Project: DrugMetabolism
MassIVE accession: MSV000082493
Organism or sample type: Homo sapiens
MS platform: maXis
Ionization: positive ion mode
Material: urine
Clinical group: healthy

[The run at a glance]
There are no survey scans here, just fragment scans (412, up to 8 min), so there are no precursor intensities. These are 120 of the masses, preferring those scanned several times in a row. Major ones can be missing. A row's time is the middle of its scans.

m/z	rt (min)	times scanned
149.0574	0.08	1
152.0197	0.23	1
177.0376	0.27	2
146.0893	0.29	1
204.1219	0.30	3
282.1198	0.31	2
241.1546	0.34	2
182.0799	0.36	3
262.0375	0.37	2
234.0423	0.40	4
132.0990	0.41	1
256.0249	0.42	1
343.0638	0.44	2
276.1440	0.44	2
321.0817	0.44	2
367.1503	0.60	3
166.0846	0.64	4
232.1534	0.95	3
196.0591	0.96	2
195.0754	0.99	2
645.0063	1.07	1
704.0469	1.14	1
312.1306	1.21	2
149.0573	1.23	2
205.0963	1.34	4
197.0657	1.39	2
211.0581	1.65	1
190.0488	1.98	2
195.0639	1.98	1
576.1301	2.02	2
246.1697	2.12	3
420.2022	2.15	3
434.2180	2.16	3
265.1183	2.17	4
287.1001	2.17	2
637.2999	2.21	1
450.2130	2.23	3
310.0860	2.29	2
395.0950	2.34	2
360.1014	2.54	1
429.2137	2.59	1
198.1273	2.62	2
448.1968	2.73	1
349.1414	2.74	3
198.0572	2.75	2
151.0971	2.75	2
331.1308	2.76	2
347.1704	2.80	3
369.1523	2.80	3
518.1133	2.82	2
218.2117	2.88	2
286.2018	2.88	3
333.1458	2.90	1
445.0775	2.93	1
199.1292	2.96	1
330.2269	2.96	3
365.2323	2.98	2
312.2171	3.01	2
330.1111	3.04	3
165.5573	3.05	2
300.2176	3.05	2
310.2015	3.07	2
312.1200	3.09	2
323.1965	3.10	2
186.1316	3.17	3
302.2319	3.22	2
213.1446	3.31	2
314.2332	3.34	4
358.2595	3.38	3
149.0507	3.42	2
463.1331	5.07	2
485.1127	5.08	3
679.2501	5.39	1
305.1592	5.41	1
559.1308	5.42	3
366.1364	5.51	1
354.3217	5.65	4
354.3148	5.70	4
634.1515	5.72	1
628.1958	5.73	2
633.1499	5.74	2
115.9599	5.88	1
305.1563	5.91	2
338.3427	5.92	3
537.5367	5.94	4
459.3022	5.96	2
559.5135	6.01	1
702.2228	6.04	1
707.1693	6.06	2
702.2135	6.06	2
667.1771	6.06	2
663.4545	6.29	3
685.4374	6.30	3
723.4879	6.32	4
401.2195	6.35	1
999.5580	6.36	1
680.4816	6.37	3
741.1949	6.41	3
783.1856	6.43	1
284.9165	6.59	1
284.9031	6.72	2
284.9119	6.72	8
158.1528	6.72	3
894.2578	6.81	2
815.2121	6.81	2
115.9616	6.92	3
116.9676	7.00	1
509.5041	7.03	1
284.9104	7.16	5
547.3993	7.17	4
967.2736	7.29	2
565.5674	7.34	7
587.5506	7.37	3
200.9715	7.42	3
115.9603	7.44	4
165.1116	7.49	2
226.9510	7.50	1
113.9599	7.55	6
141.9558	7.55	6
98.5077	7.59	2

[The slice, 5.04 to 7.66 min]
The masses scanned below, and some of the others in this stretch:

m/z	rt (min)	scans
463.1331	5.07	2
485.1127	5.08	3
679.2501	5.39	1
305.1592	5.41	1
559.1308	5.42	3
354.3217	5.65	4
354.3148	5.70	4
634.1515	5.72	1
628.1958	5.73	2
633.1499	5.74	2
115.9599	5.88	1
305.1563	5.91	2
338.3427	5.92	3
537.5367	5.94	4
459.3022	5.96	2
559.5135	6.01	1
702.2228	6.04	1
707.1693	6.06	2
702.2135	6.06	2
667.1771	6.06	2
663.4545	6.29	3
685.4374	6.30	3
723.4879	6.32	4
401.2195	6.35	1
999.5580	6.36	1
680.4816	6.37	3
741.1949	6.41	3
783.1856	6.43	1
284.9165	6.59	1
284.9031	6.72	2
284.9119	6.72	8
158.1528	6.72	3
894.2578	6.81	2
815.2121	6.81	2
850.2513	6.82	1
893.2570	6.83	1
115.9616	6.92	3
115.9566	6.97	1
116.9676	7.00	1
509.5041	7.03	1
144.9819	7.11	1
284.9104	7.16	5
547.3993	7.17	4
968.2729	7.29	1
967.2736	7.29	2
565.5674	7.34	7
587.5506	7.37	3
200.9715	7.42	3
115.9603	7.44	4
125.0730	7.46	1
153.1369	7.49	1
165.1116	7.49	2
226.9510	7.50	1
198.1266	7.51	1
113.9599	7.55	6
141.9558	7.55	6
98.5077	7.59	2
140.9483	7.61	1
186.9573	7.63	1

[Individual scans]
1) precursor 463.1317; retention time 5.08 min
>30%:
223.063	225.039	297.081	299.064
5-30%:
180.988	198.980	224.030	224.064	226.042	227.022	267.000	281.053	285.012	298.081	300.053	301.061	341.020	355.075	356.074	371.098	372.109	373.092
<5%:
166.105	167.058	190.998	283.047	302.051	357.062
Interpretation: Reads as siloxane background ion.

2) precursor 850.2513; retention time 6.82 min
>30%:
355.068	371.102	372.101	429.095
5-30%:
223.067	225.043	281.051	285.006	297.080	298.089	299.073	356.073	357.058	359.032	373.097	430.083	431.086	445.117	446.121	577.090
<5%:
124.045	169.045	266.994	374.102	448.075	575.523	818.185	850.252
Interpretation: Reads as siloxane background ion. This scan alone may not settle the call.

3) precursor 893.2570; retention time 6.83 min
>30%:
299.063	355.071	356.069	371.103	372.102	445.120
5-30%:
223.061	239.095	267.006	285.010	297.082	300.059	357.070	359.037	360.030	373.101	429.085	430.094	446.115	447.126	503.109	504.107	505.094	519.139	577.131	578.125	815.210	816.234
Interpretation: Reads as siloxane background ion. This scan alone may not settle the call.

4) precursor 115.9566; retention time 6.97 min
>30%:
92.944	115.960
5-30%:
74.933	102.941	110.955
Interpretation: Reads as inorganic or metal-containing ion.

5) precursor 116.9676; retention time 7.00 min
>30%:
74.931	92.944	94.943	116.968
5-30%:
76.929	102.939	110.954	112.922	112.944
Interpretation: Reads as inorganic or metal-containing ion.

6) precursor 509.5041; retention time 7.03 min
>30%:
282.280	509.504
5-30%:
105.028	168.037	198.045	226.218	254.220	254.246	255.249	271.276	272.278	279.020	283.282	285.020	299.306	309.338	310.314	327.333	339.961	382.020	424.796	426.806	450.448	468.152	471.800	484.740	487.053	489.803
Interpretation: Ion formula C32H65N2O2+; adduct and structure open. This scan alone may not settle the call.

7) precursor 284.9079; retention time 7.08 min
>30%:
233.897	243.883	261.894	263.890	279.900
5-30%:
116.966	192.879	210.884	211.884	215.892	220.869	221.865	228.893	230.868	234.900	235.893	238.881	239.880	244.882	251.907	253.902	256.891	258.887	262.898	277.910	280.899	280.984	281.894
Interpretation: Reads as inorganic or metal-containing ion.

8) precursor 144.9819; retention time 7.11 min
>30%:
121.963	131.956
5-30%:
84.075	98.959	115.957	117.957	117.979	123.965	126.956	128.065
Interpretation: Reads as inorganic or metal-containing ion.

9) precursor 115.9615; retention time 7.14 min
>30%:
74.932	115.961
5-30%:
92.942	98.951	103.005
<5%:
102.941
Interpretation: Reads as inorganic or metal-containing ion.

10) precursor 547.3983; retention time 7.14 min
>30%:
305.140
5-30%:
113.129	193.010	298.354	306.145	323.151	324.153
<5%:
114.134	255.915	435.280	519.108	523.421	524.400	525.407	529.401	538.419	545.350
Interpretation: Tentatively Tris(2-ethylhexyl)trimellitate, CCCCC(CC)COC(=O)c1ccc(C(=O)OCC(CC)CCCC)c(C(=O)OCC(CC)CCCC)c1 or a related isomer (C33H54O6, [M+H]+). This scan alone may not settle the call.
Ranked candidates for C33H54O6 [M+H]+:
  0.41 Tris(2-ethylhexyl)trimellitate, CCCCC(CC)COC(=O)c1ccc(C(=O)OCC(CC)CCCC)c(C(=O)OCC(CC)CCCC)c1
  0.19 trioctyl benzene-1,2,4-tricarboxylate, CCCCCCCCOC(=O)c1ccc(C(=O)OCCCCCCCC)c(C(=O)OCCCCCCCC)c1
  0.06 tris(2-methylheptyl) benzene-1,2,4-tricarboxylate, CCCCCC(C)COC(=O)c1ccc(C(=O)OCC(C)CCCCC)c(C(=O)OCC(C)CCCCC)c1
  0.03 trioctan-2-yl benzene-1,2,4-tricarboxylate, CCCCCCC(C)OC(=O)c1ccc(C(=O)OC(C)CCCCCC)c(C(=O)OC(C)CCCCCC)c1
  0.31 something else
Peak formulas, by exact mass:
  305.140 C17H21O5+

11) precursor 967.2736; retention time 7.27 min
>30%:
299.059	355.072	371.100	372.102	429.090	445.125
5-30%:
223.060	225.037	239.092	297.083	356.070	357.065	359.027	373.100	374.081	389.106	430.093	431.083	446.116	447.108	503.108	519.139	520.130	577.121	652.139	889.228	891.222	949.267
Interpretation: Reads as siloxane background ion. This scan alone may not settle the call.

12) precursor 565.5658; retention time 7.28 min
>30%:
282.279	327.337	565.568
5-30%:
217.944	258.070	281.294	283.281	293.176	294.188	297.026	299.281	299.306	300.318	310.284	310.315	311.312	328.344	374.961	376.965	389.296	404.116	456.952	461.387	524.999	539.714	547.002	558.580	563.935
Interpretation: Best ion formula, uncertain: C36H73N2O2+.

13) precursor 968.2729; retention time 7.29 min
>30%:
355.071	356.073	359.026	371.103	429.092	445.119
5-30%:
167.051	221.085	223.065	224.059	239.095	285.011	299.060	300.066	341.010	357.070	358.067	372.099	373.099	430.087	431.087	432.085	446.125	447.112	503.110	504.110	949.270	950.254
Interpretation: Reads as siloxane background ion.

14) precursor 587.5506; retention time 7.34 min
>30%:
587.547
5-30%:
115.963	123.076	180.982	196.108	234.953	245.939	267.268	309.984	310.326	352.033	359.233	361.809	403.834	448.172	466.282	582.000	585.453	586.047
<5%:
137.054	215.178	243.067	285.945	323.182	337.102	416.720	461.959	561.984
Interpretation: Ion formula C36H72N2NaO2+; adduct and structure open. This ion alone may not settle the call.

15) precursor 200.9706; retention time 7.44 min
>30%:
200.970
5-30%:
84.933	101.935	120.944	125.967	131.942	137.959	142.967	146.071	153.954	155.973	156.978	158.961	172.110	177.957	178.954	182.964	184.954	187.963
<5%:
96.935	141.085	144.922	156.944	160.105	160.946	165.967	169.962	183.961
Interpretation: Reads as inorganic or metal-containing ion. This scan alone may not settle the call.

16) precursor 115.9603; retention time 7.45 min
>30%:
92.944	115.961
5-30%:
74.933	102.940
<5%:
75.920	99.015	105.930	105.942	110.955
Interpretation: Reads as inorganic or metal-containing ion.

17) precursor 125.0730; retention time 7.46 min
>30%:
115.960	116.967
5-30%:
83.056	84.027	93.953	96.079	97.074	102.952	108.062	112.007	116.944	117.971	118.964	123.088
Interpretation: Reads as inorganic or metal-containing ion. This scan alone may not settle the call.

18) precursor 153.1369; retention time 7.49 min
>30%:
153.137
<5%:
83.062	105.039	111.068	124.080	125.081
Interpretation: Best ion formula, uncertain: C9H17N2+. This scan alone may not settle the call.

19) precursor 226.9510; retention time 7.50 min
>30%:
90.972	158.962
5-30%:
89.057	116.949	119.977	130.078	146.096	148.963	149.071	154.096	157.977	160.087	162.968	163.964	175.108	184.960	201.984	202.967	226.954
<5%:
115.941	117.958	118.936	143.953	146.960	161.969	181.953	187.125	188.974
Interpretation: Reads as salt cluster ion. This scan alone may not settle the call.

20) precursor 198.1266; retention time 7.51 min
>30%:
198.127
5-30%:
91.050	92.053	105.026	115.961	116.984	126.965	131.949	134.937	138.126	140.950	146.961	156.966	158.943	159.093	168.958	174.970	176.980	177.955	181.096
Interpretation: Ion formula C14H16N+; adduct and structure open. This scan alone may not settle the call.

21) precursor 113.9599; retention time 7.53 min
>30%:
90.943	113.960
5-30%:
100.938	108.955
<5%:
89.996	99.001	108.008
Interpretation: Reads as inorganic or metal-containing ion.

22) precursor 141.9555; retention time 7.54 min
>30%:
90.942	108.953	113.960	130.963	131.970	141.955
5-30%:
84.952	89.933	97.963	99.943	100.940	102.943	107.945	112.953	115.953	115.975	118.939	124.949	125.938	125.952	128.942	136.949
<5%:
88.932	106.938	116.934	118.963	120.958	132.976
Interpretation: Reads as inorganic or metal-containing ion.

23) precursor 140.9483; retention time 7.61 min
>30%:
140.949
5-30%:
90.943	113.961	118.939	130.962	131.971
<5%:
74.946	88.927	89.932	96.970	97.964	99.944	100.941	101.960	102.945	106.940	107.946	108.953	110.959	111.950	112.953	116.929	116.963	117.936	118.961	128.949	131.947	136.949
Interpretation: Reads as inorganic or metal-containing ion. This scan alone may not settle the call.

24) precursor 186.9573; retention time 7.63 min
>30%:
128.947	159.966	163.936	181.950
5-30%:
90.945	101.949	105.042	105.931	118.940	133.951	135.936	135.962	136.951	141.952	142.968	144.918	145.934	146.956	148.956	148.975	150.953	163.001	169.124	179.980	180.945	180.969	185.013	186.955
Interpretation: Reads as inorganic or metal-containing ion.

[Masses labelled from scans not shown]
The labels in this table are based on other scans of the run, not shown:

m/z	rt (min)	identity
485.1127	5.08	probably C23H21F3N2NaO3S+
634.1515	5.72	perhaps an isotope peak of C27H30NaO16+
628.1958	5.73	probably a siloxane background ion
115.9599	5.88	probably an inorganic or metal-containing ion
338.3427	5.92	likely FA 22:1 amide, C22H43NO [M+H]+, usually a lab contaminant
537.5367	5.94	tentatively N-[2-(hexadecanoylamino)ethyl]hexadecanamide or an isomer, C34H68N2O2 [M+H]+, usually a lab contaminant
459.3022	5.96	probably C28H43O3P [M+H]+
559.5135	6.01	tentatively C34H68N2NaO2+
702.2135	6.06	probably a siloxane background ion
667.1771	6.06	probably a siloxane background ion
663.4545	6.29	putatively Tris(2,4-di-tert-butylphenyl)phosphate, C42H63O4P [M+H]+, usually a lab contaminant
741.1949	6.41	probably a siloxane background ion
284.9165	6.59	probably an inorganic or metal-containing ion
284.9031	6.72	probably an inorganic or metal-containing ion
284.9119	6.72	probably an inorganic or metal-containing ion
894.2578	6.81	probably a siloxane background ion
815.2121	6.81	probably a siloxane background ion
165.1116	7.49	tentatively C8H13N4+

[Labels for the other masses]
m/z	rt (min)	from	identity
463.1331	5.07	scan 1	probably a siloxane background ion
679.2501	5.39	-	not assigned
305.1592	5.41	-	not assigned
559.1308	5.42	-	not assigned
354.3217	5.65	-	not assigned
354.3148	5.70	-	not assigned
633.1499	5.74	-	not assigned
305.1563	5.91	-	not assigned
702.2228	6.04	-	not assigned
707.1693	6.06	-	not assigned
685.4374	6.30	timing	probably [M+Na]+ of the molecule that gives 663.4545 (putatively Tris(2,4-di-tert-butylphenyl)phosphate), usually a lab contaminant
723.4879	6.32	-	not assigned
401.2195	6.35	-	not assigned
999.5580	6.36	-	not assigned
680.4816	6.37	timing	probably [M+NH4]+ of the molecule that gives 663.4545 (putatively Tris(2,4-di-tert-butylphenyl)phosphate), usually a lab contaminant
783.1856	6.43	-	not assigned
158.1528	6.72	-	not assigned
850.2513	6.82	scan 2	probably a siloxane background ion
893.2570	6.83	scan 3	probably a siloxane background ion
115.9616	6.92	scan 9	probably an inorganic or metal-containing ion
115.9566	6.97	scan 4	probably an inorganic or metal-containing ion
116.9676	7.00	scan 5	probably an inorganic or metal-containing ion
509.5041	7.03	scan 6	probably C32H65N2O2+
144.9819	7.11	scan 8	probably an inorganic or metal-containing ion
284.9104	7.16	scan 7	probably an inorganic or metal-containing ion
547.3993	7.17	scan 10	tentatively Tris(2-ethylhexyl)trimellitate or an isomer, C33H54O6 [M+H]+, usually a lab contaminant
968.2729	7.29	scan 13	probably a siloxane background ion
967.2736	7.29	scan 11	probably a siloxane background ion
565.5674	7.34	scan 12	tentatively C36H73N2O2+
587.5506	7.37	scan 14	probably C36H72N2NaO2+
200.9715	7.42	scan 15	probably an inorganic or metal-containing ion
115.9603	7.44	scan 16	probably an inorganic or metal-containing ion
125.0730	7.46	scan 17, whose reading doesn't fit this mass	not assigned
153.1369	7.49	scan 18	tentatively C9H17N2+
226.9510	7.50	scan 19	probably a salt cluster ion
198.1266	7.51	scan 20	probably C14H16N+
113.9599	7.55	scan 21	probably an inorganic or metal-containing ion
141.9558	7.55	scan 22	probably an inorganic or metal-containing ion
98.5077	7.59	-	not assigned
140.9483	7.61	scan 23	probably an inorganic or metal-containing ion
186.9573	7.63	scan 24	probably an inorganic or metal-containing ion

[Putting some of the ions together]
- At 6.29 min, 3 masses probably come from one molecule, putatively Tris(2,4-di-tert-butylphenyl)phosphate (C42H63O4P), usually a lab contaminant: 663.4545 [M+H]+, 685.4374 [M+Na]+ and 680.4816 [M+NH4]+.